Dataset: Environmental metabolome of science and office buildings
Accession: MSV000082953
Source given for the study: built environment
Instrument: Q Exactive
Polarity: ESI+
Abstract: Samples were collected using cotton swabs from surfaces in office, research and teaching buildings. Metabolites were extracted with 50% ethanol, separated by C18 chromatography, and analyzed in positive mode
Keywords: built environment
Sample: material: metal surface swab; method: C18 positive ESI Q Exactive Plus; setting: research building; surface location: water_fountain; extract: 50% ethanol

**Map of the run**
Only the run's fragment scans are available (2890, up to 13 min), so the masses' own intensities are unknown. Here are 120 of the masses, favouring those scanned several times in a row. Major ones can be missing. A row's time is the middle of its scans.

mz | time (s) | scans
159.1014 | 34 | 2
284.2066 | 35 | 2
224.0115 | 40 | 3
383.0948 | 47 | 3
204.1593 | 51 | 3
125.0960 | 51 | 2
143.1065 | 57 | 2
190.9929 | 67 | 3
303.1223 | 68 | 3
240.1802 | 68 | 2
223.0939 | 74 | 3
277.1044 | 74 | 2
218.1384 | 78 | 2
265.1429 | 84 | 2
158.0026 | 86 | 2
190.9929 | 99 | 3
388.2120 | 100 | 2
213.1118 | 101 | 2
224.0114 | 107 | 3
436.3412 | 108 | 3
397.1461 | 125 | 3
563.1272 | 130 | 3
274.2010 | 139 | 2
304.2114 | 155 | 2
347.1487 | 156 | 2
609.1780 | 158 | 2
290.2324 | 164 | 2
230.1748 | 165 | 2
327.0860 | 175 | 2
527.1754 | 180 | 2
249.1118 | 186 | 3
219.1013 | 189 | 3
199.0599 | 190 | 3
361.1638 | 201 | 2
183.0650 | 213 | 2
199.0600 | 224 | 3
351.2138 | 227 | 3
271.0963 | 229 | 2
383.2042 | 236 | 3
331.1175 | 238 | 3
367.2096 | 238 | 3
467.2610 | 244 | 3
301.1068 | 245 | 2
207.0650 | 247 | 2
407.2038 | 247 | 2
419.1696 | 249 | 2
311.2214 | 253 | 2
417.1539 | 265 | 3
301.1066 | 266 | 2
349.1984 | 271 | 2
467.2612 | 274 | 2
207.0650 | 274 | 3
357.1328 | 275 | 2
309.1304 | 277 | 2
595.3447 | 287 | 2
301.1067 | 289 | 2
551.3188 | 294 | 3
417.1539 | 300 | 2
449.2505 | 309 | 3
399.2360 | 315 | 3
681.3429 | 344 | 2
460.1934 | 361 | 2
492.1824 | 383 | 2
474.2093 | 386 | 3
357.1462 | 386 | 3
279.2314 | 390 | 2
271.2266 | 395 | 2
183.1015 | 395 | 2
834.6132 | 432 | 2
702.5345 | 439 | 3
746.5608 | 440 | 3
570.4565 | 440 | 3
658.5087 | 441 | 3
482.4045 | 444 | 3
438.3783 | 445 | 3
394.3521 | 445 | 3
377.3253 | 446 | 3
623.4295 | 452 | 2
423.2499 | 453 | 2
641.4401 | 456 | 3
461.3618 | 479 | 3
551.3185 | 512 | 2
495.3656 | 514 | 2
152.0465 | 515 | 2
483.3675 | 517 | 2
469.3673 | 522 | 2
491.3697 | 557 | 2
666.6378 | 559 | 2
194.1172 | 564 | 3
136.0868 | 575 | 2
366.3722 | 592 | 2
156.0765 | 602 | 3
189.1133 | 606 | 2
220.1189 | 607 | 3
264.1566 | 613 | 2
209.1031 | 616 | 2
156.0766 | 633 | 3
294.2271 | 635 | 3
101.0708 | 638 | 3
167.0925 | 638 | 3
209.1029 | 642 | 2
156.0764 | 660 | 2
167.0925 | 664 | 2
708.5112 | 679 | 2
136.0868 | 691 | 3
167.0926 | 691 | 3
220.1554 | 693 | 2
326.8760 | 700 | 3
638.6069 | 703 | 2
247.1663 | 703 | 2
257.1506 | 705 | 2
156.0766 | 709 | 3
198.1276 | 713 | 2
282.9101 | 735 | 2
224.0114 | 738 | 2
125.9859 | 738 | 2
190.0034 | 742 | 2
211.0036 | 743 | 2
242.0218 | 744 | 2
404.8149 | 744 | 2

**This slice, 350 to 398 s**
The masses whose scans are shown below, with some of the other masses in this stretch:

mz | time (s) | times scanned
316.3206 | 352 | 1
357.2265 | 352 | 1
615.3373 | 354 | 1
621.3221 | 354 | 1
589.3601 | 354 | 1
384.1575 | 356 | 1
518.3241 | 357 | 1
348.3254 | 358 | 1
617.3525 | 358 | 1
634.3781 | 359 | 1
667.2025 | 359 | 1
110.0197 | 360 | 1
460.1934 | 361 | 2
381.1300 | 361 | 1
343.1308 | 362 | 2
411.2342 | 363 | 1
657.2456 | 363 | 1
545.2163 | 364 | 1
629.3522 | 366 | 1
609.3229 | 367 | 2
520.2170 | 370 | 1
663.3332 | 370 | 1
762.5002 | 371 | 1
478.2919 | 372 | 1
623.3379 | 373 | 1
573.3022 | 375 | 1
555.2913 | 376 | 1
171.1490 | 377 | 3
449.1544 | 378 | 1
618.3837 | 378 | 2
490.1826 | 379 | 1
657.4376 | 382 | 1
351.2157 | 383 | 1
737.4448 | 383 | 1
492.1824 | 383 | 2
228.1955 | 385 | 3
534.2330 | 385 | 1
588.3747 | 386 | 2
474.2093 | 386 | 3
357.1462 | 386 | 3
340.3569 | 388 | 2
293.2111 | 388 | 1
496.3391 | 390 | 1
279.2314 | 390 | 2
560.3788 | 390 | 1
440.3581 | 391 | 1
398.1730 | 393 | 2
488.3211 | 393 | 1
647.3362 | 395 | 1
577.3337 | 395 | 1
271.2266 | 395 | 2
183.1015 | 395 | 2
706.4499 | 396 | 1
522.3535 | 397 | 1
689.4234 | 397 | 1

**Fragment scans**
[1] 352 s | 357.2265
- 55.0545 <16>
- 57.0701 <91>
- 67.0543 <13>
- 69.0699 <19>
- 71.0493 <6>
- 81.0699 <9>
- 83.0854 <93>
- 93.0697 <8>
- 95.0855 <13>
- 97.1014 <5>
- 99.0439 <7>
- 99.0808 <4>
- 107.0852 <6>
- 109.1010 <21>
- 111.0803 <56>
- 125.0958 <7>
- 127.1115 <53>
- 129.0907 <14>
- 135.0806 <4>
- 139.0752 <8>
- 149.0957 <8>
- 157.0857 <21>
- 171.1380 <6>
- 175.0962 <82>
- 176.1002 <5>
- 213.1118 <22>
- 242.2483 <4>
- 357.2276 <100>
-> Ion formula probably C19H33O6+.
Assigned peaks:
m/z 55.0545 C4H7+
m/z 57.0701 C4H9+
m/z 67.0543 C5H7+
m/z 69.0699 C5H9+
m/z 71.0493 C4H7O+
m/z 81.0699 C6H9+
m/z 83.0854 C6H11+
m/z 93.0697 C7H9+
m/z 95.0855 C7H11+
m/z 97.1014 C7H13+
m/z 99.0439 C5H7O2+
m/z 99.0808 C6H11O+
m/z 107.0852 C8H11+
m/z 109.1010 C8H13+
m/z 111.0803 C7H11O+
m/z 125.0958 C8H13O+
m/z 127.1115 C8H15O+
m/z 129.0907 C7H13O2+
m/z 135.0806 C9H11O+
m/z 139.0752 C8H11O2+
m/z 149.0957 C10H13O+
m/z 157.0857 C8H13O3+
m/z 171.1380 C10H19O2+ (loss of C9H14O4)
m/z 175.0962 C8H15O4+ (loss of C11H18O2)
m/z 213.1118 C11H17O4+ (loss of C8H16O2)
m/z 357.2276 precursor

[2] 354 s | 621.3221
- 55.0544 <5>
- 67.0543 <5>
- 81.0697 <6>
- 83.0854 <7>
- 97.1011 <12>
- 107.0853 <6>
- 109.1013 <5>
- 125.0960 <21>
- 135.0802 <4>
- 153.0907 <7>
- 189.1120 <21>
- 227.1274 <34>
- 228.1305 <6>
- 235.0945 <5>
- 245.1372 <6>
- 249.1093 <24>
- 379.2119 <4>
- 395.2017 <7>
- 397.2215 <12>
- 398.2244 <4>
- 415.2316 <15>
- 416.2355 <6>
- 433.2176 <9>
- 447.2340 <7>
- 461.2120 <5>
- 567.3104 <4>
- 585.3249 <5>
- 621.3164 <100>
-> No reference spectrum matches. Formula: undetermined. By mass alone: 135.0802 C9H11O+, 125.0960 C8H13O+, 109.1013 C8H13+, 107.0853 C8H11+, 97.1011 C7H13+, 83.0854 C6H11+, 81.0697 C6H9+, 67.0543 C5H7+, 55.0544 C4H7+.

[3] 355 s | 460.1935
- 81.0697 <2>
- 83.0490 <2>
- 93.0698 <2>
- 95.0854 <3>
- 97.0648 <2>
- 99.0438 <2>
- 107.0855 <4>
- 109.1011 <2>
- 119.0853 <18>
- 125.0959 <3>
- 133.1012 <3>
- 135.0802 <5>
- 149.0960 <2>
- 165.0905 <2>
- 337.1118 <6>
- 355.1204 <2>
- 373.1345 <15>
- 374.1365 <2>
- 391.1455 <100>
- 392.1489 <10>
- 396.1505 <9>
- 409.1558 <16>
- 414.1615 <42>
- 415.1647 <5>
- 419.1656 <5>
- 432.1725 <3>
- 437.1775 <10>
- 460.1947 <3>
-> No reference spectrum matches. Formula: undetermined. By mass alone: 135.0802 C9H11O+, 119.0853 C9H11+.

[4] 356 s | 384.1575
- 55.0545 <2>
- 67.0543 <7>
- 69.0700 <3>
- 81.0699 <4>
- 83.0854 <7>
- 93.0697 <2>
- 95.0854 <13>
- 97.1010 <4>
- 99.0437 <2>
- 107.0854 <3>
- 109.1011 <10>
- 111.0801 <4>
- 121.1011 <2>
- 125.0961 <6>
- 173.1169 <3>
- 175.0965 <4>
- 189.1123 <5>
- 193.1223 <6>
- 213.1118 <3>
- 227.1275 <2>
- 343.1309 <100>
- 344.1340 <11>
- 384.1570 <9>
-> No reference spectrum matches. Formula: undetermined. By mass alone: 125.0961 C8H13O+, 109.1011 C8H13+, 95.0854 C7H11+, 83.0854 C6H11+, 67.0543 C5H7+.

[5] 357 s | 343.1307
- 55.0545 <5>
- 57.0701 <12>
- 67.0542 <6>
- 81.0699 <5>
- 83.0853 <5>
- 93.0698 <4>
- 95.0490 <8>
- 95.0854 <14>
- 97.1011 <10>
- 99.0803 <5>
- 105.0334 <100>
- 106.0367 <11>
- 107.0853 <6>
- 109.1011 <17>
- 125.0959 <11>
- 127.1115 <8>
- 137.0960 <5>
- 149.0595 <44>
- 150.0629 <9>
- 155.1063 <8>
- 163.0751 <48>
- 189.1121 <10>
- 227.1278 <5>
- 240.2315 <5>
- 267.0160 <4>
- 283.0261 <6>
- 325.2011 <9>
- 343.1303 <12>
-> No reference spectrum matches. Formula candidates: C16H24O6P+, score 0.24. By mass alone: 155.1063 C9H15O2+, 137.0960 C9H13O+, 127.1115 C8H15O+, 125.0959 C8H13O+, 109.1011 C8H13+, 107.0853 C8H11+, 97.1011 C7H13+, 95.0854 C7H11+, 95.0490 C6H7O+, 81.0699 C6H9+, 67.0542 C5H7+, 57.0701 C4H9+, 55.0545 C4H7+.

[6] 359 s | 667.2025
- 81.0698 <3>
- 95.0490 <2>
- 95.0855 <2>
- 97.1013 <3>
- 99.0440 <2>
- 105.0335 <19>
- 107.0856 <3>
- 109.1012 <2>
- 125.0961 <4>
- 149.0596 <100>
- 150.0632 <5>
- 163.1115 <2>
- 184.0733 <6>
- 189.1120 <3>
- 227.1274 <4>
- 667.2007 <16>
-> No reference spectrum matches. Formula candidates: C34H35O14+, score 0.46; C22H39N2O21+, score 0.24.

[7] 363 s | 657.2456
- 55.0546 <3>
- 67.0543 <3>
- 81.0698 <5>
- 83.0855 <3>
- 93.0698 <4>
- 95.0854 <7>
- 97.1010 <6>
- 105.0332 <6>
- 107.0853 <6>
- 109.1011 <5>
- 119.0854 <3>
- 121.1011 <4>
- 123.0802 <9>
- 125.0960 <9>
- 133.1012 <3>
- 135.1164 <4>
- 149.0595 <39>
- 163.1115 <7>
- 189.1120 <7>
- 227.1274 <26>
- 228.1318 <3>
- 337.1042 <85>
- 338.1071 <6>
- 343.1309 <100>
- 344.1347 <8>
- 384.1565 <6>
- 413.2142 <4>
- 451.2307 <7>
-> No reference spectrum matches. Formula: undetermined. By mass alone: 163.1115 C11H15O+, 125.0960 C8H13O+, 123.0802 C8H11O+, 109.1011 C8H13+, 107.0853 C8H11+, 97.1010 C7H13+, 95.0854 C7H11+.

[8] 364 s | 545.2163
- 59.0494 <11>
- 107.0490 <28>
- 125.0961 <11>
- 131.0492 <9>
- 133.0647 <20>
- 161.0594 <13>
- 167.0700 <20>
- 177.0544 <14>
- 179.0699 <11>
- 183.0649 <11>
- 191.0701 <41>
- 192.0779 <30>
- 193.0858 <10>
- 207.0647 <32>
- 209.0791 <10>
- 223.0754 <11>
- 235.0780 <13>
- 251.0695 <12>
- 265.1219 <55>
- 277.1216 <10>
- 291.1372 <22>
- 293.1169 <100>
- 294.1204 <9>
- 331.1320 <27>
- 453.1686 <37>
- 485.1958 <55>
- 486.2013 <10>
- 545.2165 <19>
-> Composition C32H33O8+; not identified further.
Assigned peaks:
m/z 59.0494 C3H7O+
m/z 107.0490 C7H7O+
m/z 125.0961 C8H13O+
m/z 131.0492 C9H7O+
m/z 133.0647 C9H9O+
m/z 161.0594 C10H9O2+
m/z 167.0700 C9H11O3+
m/z 177.0544 C10H9O3+
m/z 179.0699 C10H11O3+
m/z 183.0649 C9H11O4+
m/z 191.0701 C11H11O3+
m/z 192.0779 C11H12O3+•
m/z 193.0858 C11H13O3+
m/z 207.0647 C11H11O4+
m/z 223.0754 C15H11O2+
m/z 251.0695 C16H11O3+
m/z 265.1219 C18H17O2+
m/z 277.1216 C19H17O2+
m/z 291.1372 C20H19O2+
m/z 293.1169 C19H17O3+
m/z 331.1320 C22H19O3+
m/z 453.1686 C29H25O5+ (loss of C3H8O3)
m/z 485.1958 C30H29O6+ (loss of C2H4O2)
m/z 545.2165 precursor

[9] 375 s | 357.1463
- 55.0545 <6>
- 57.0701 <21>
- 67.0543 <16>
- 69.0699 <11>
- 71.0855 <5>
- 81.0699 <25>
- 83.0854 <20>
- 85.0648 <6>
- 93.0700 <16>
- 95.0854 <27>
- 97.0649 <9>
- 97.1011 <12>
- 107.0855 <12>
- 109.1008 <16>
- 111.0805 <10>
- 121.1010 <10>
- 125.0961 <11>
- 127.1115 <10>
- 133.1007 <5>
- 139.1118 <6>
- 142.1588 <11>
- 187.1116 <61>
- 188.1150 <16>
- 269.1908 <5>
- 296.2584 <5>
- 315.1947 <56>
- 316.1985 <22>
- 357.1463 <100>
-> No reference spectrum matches. Formula: undetermined. By mass alone: 142.1588 C9H20N+, 139.1118 C9H15O+, 133.1007 C10H13+, 127.1115 C8H15O+, 125.0961 C8H13O+, 121.1010 C9H13+, 111.0805 C7H11O+, 109.1008 C8H13+, 107.0855 C8H11+, 97.1011 C7H13+, 97.0649 C6H9O+, 95.0854 C7H11+, 93.0700 C7H9+, 85.0648 C5H9O+, 83.0854 C6H11+, 81.0699 C6H9+, 71.0855 C5H11+, 69.0699 C5H9+, 67.0543 C5H7+, 57.0701 C4H9+, 55.0545 C4H7+.

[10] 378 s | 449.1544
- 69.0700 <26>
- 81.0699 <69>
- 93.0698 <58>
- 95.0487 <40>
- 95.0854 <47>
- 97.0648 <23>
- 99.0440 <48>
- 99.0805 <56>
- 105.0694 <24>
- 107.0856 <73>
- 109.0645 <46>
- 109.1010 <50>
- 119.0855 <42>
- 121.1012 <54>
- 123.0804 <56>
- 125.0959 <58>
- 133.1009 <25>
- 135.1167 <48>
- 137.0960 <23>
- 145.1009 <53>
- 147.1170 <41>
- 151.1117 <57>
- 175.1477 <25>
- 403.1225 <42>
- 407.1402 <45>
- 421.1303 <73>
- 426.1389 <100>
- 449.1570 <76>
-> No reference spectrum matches. Formula: undetermined. By mass alone: 151.1117 C10H15O+, 147.1170 C11H15+, 145.1009 C11H13+, 137.0960 C9H13O+, 135.1167 C10H15+, 133.1009 C10H13+, 125.0959 C8H13O+, 123.0804 C8H11O+, 121.1012 C9H13+, 119.0855 C9H11+, 109.1010 C8H13+, 109.0645 C7H9O+, 107.0856 C8H11+, 105.0694 C8H9+, 99.0805 C6H11O+, 99.0440 C5H7O2+, 97.0648 C6H9O+, 95.0854 C7H11+, 95.0487 C6H7O+, 93.0698 C7H9+, 81.0699 C6H9+, 69.0700 C5H9+.

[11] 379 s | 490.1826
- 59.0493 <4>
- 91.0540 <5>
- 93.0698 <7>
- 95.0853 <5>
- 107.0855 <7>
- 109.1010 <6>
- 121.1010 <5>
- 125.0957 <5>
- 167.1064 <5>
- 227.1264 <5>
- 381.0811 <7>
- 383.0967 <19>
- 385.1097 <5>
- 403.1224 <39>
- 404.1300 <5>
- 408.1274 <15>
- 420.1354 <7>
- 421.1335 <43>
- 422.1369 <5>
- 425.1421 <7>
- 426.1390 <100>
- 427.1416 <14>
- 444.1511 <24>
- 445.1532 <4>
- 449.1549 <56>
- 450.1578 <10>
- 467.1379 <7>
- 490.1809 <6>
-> Reads as metal adduct ion.

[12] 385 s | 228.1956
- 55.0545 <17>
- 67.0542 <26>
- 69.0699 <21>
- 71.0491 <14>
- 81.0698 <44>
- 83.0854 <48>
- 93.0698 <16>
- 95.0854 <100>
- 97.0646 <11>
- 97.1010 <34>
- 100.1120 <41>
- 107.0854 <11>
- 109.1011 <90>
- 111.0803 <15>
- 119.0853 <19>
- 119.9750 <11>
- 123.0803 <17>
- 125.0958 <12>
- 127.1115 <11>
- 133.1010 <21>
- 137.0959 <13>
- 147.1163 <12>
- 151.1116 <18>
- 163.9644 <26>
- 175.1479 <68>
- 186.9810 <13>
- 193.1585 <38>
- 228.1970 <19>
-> Composition C13H26NO2+; not identified further.
Assigned peaks:
m/z 55.0545 C4H7+ (loss of C9H19NO2)
m/z 67.0542 C5H7+ (loss of C8H19NO2)
m/z 69.0699 C5H9+ (loss of C8H17NO2)
m/z 71.0491 C4H7O+ (loss of C9H19NO)
m/z 81.0698 C6H9+ (loss of C7H17NO2)
m/z 83.0854 C6H11+ (loss of C7H15NO2)
m/z 93.0698 C7H9+
m/z 95.0854 C7H11+ (loss of C6H15NO2)
m/z 97.0646 C6H9O+ (loss of C7H17NO)
m/z 97.1010 C7H13+ (loss of C6H13NO2)
m/z 100.1120 C6H14N+ (loss of C7H12O2)
m/z 107.0854 C8H11+
m/z 109.1011 C8H13+ (loss of C5H13NO2)
m/z 111.0803 C7H11O+ (loss of C6H15NO)
m/z 119.0853 C9H11+
m/z 123.0803 C8H11O+
m/z 125.0958 C8H13O+ (loss of C5H13NO)
m/z 127.1115 C8H15O+ (loss of C5H11NO)
m/z 133.1010 C10H13+
m/z 147.1163 C11H15+
m/z 151.1116 C10H15O+
m/z 175.1479 C13H19+ (loss of 2 H2O + NH3)
m/z 193.1585 C13H21O+ (loss of H2O + NH3)
m/z 228.1970 precursor

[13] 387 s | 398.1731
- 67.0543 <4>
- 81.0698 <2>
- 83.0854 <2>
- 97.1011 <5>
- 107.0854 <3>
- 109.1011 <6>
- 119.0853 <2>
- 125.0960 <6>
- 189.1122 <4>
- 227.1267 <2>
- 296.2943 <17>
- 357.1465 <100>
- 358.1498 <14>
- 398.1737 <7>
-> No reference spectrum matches. Formula: undetermined. By mass alone: 125.0960 C8H13O+, 109.1011 C8H13+, 97.1011 C7H13+.

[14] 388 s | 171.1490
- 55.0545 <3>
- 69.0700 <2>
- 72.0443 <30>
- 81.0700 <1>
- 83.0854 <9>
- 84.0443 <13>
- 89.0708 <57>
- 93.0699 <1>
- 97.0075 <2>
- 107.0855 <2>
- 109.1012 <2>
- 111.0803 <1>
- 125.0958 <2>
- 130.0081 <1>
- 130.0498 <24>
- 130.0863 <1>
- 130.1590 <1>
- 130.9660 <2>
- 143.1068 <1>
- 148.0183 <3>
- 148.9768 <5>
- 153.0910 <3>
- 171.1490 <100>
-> Likely formula C9H18N2O ([M+H]+, ion C9H19N2O+).
Candidates for C9H18N2O [M+H]+, with the chance of each:
3-Cyclohexyl-1,1-dimethylurea, CN(C)C(=O)NC1CCCCC1 0.14
not listed 0.86
Assigned peaks:
m/z 55.0545 C4H7+ (loss of C5H12N2O)
m/z 72.0443 C3H6NO+ (loss of C6H13N)
m/z 83.0854 C6H11+ (loss of C3H8N2O)
m/z 84.0443 C4H6NO+ (loss of C5H13N)
m/z 89.0708 C3H9N2O+ (loss of C6H10)
m/z 107.0855 C8H11+
m/z 125.0958 C8H13O+ (loss of CH6N2)
m/z 171.1490 precursor

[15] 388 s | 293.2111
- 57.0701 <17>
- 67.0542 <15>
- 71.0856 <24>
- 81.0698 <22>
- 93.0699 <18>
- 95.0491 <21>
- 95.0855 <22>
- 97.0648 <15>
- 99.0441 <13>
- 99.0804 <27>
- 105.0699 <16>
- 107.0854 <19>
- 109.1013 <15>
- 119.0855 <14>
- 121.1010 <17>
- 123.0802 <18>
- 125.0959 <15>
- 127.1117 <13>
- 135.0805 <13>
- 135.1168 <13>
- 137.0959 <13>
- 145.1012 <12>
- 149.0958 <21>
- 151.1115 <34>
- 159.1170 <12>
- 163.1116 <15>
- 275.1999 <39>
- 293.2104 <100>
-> Composition C18H29O3+; not identified further.
Assigned peaks:
m/z 57.0701 C4H9+
m/z 67.0542 C5H7+
m/z 71.0856 C5H11+
m/z 81.0698 C6H9+
m/z 93.0699 C7H9+
m/z 95.0491 C6H7O+ (loss of C12H22O2)
m/z 95.0855 C7H11+ (loss of C11H18O3)
m/z 97.0648 C6H9O+ (loss of C12H20O2)
m/z 99.0441 C5H7O2+ (loss of C13H22O)
m/z 99.0804 C6H11O+ (loss of C12H18O2)
m/z 105.0699 C8H9+ (loss of C10H20O3)
m/z 107.0854 C8H11+ (loss of C10H18O3)
m/z 109.1013 C8H13+ (loss of C10H16O3)
m/z 119.0855 C9H11+ (loss of C9H18O3)
m/z 121.1010 C9H13+ (loss of C9H16O3)
m/z 123.0802 C8H11O+ (loss of C10H18O2)
m/z 125.0959 C8H13O+ (loss of C10H16O2)
m/z 127.1117 C8H15O+ (loss of C10H14O2)
m/z 135.0805 C9H11O+ (loss of C9H18O2)
m/z 135.1168 C10H15+ (loss of C8H14O3)
m/z 137.0959 C9H13O+ (loss of C9H16O2)
m/z 145.1012 C11H13+ (loss of C7H16O3)
m/z 149.0958 C10H13O+ (loss of C8H16O2)
m/z 151.1115 C10H15O+ (loss of C8H14O2)
m/z 159.1170 C12H15+ (loss of C6H14O3)
m/z 163.1116 C11H15O+ (loss of C7H14O2)
m/z 275.1999 C18H27O2+ (loss of H2O)
m/z 293.2104 precursor

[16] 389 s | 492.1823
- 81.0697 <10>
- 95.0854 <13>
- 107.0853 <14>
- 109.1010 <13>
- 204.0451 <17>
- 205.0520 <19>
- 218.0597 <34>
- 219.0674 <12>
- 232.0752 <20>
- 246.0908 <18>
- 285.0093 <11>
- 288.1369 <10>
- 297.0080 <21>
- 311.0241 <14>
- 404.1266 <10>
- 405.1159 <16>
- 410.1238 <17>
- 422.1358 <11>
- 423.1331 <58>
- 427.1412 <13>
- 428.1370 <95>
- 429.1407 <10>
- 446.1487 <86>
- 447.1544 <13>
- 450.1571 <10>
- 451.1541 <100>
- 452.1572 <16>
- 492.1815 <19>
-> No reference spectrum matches. Formula: undetermined. By mass alone: 109.1010 C8H13+, 107.0853 C8H11+, 95.0854 C7H11+, 81.0697 C6H9+.

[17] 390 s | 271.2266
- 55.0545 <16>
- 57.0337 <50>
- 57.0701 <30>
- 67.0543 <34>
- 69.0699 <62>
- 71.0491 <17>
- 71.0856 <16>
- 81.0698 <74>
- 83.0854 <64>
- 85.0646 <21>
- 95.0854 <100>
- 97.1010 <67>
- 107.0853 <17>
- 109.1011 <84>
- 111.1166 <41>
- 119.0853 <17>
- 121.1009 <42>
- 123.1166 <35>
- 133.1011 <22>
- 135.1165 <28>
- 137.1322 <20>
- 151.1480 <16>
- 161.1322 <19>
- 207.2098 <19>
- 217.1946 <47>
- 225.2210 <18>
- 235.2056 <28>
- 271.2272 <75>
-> Level 3: related to FA 18:2;O, with -C2H2 (-26.0157 Da). Ion C16H31O3+, neutral C16H30O3. Likely change: C2H2 fewer. The scaffold is a hypothesis.
Assigned peaks:
m/z 55.0545 C4H7+
m/z 57.0337 C3H5O+
m/z 57.0701 C4H9+
m/z 67.0543 C5H7+
m/z 69.0699 C5H9+
m/z 71.0491 C4H7O+
m/z 71.0856 C5H11+
m/z 81.0698 C6H9+ (loss of C10H22O3)
m/z 83.0854 C6H11+ (loss of C10H20O3)
m/z 85.0646 C5H9O+ (loss of C11H22O2)
m/z 95.0854 C7H11+ (loss of C9H20O3)
m/z 97.1010 C7H13+ (loss of C9H18O3)
m/z 107.0853 C8H11+
m/z 109.1011 C8H13+ (loss of C8H18O3)
m/z 111.1166 C8H15+ (loss of C8H16O3)
m/z 119.0853 C9H11+
m/z 121.1009 C9H13+
m/z 123.1166 C9H15+ (loss of C7H16O3)
m/z 133.1011 C10H13+
m/z 135.1165 C10H15+
m/z 137.1322 C10H17+ (loss of C6H14O3)
m/z 217.1946 C16H25+ (loss of 3 H2O)
m/z 235.2056 C16H27O+ (loss of 2 H2O)
m/z 271.2272 precursor

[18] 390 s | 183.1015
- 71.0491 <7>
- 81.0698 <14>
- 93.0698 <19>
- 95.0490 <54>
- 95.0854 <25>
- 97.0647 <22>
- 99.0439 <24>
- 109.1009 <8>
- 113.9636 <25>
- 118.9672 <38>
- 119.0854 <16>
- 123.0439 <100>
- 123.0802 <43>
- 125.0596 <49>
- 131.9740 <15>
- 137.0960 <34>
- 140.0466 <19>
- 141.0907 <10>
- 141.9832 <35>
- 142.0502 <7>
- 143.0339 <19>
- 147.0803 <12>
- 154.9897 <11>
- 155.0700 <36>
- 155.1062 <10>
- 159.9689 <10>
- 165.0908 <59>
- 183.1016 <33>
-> Likely formula C10H14O3 ([M+H]+, ion C10H15O3+).
Assigned peaks:
m/z 71.0491 C4H7O+ (loss of C6H8O2)
m/z 81.0698 C6H9+ (loss of C4H6O3)
m/z 93.0698 C7H9+ (loss of C3H6O3)
m/z 95.0490 C6H7O+ (loss of C4H8O2)
m/z 95.0854 C7H11+ (loss of C3H4O3)
m/z 97.0647 C6H9O+ (loss of C4H6O2)
m/z 99.0439 C5H7O2+ (loss of C5H8O)
m/z 109.1009 C8H13+ (loss of C2H2O3)
m/z 119.0854 C9H11+ (loss of CH2O2 + H2O)
m/z 123.0439 C7H7O2+ (loss of C3H8O)
m/z 123.0802 C8H11O+ (loss of C2H4O2)
m/z 125.0596 C7H9O2+ (loss of C3H6O)
m/z 137.0960 C9H13O+ (loss of CH2O2)
m/z 140.0466 C7H8O3+•
m/z 141.0907 C8H13O2+ (loss of C2H2O)
m/z 147.0803 C10H11O+ (loss of 2 H2O)
m/z 155.0700 C8H11O3+ (loss of C2H4)
m/z 155.1062 C9H15O2+ (loss of CO)
m/z 165.0908 C10H13O2+ (loss of H2O)
m/z 183.1016 precursor

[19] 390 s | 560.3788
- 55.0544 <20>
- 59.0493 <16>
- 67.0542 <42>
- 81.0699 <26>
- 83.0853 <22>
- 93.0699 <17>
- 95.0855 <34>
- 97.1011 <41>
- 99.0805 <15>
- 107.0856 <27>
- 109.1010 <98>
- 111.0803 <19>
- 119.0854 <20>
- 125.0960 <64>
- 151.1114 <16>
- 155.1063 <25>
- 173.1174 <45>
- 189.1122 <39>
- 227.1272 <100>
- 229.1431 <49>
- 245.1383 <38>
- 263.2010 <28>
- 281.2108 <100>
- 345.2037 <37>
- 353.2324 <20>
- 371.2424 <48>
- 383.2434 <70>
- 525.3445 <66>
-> Ion formula probably C29H54NO9+.
Assigned peaks:
m/z 55.0544 C4H7+
m/z 59.0493 C3H7O+
m/z 67.0542 C5H7+
m/z 81.0699 C6H9+
m/z 83.0853 C6H11+
m/z 93.0699 C7H9+
m/z 95.0855 C7H11+
m/z 97.1011 C7H13+
m/z 99.0805 C6H11O+
m/z 107.0856 C8H11+
m/z 109.1010 C8H13+
m/z 111.0803 C7H11O+
m/z 119.0854 C9H11+
m/z 125.0960 C8H13O+
m/z 151.1114 C10H15O+
m/z 155.1063 C9H15O2+
m/z 173.1174 C9H17O3+
m/z 189.1122 C9H17O4+
m/z 227.1272 C12H19O4+
m/z 229.1431 C12H21O4+
m/z 245.1383 C12H21O5+
m/z 263.2010 C17H27O2+
m/z 281.2108 C17H29O3+
m/z 353.2324 C20H33O5+
m/z 371.2424 C20H35O6+ (loss of C9H19NO3)
m/z 383.2434 C21H35O6+ (loss of C8H19NO3)

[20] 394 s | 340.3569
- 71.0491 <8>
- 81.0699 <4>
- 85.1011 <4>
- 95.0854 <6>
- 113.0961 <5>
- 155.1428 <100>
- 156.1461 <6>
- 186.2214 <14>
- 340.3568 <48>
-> Composition C22H46NO+; not identified further.
Assigned peaks:
m/z 71.0491 C4H7O+
m/z 81.0699 C6H9+
m/z 85.1011 C6H13+
m/z 95.0854 C7H11+
m/z 113.0961 C7H13O+
m/z 155.1428 C10H19O+ (loss of C12H27N)
m/z 186.2214 C12H28N+ (loss of C10H18O)
m/z 340.3568 precursor

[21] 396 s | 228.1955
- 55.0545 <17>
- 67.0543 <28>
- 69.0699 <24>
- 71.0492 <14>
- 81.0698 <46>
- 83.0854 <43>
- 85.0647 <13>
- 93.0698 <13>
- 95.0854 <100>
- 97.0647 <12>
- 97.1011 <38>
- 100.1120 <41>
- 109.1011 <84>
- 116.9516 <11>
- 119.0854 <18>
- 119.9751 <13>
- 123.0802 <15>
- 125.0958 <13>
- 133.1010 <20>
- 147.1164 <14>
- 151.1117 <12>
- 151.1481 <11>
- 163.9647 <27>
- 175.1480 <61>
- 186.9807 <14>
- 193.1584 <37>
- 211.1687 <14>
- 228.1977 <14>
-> Composition C13H26NO2+; not identified further.
Assigned peaks:
m/z 55.0545 C4H7+ (loss of C9H19NO2)
m/z 67.0543 C5H7+ (loss of C8H19NO2)
m/z 69.0699 C5H9+ (loss of C8H17NO2)
m/z 71.0492 C4H7O+ (loss of C9H19NO)
m/z 81.0698 C6H9+ (loss of C7H17NO2)
m/z 83.0854 C6H11+ (loss of C7H15NO2)
m/z 85.0647 C5H9O+ (loss of C8H17NO)
m/z 93.0698 C7H9+
m/z 95.0854 C7H11+ (loss of C6H15NO2)
m/z 97.0647 C6H9O+ (loss of C7H17NO)
m/z 97.1011 C7H13+ (loss of C6H13NO2)
m/z 100.1120 C6H14N+ (loss of C7H12O2)
m/z 109.1011 C8H13+ (loss of C5H13NO2)
m/z 119.0854 C9H11+
m/z 123.0802 C8H11O+
m/z 125.0958 C8H13O+ (loss of C5H13NO)
m/z 133.1010 C10H13+
m/z 147.1164 C11H15+
m/z 151.1117 C10H15O+
m/z 151.1481 C11H19+ (loss of C2H7NO2)
m/z 175.1480 C13H19+ (loss of 2 H2O + NH3)
m/z 193.1584 C13H21O+ (loss of H2O + NH3)
m/z 211.1687 C13H23O2+ (loss of NH3)
m/z 228.1977 precursor

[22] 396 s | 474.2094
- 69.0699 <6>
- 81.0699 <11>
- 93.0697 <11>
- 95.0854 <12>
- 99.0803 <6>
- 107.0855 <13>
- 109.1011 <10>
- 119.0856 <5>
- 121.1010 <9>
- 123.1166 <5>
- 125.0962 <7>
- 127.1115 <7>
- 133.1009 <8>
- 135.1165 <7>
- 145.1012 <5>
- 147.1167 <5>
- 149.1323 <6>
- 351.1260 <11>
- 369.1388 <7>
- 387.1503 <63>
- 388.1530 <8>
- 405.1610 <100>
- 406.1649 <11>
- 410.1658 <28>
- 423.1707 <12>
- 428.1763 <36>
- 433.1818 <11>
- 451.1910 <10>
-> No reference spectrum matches. Formula: undetermined. By mass alone: 149.1323 C11H17+, 145.1012 C11H13+, 135.1165 C10H15+, 133.1009 C10H13+, 127.1115 C8H15O+, 125.0962 C8H13O+, 123.1166 C9H15+, 121.1010 C9H13+, 109.1011 C8H13+, 107.0855 C8H11+, 99.0803 C6H11O+, 95.0854 C7H11+, 93.0697 C7H9+, 81.0699 C6H9+, 69.0699 C5H9+.

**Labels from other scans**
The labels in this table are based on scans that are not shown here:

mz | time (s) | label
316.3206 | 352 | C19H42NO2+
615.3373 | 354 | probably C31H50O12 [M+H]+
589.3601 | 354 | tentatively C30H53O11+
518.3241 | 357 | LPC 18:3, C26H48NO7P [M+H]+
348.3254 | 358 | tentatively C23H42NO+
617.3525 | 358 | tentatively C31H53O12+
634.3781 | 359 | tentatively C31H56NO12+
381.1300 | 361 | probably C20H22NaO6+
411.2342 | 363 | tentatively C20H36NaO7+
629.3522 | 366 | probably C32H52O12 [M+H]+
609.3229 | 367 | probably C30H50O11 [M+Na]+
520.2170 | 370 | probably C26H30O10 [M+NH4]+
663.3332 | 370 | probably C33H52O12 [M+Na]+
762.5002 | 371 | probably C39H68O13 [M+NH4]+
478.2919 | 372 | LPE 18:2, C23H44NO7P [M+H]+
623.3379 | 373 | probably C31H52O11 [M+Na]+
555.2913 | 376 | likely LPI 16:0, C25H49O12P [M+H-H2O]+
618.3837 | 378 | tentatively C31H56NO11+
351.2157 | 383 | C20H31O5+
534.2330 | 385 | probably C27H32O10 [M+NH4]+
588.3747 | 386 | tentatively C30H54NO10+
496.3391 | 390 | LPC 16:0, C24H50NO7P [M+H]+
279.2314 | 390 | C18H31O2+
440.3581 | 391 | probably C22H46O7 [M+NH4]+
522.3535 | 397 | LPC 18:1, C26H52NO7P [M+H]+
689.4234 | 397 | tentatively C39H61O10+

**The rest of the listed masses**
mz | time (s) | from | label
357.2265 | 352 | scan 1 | tentatively C19H33O6+
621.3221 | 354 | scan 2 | unknown
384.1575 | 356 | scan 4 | unknown
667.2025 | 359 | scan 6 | unknown
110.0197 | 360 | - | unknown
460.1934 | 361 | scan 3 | unknown
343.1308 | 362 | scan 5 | unknown
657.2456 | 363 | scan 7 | unknown
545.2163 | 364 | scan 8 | C32H33O8+
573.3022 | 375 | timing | probably [M+H]+ of the molecule that gives 555.2913 (likely LPI 16:0)
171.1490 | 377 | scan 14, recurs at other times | probably C9H18N2O [M+H]+ (perhaps background, or a peak's tail)
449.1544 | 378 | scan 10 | unknown
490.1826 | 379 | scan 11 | probably a metal adduct ion
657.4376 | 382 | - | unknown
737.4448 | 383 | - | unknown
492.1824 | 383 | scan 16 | unknown
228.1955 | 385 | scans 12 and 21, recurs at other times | C13H26NO2+ (perhaps background, or a peak's tail)
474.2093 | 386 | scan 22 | unknown
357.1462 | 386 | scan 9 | unknown
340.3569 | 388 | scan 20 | C22H46NO+
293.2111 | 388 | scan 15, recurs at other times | C18H29O3+ (perhaps background, or a peak's tail)
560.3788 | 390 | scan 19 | tentatively C29H54NO9+
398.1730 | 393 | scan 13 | unknown
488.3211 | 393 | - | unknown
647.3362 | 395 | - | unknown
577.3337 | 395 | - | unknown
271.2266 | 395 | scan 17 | C16H31O3+
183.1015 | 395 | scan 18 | probably C10H14O3 [M+H]+
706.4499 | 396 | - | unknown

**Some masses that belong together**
- At 376 s, 2 masses probably come from one molecule, likely LPI 16:0 (C25H49O12P): 555.2913 [M+H-H2O]+ and 573.3022 [M+H]+.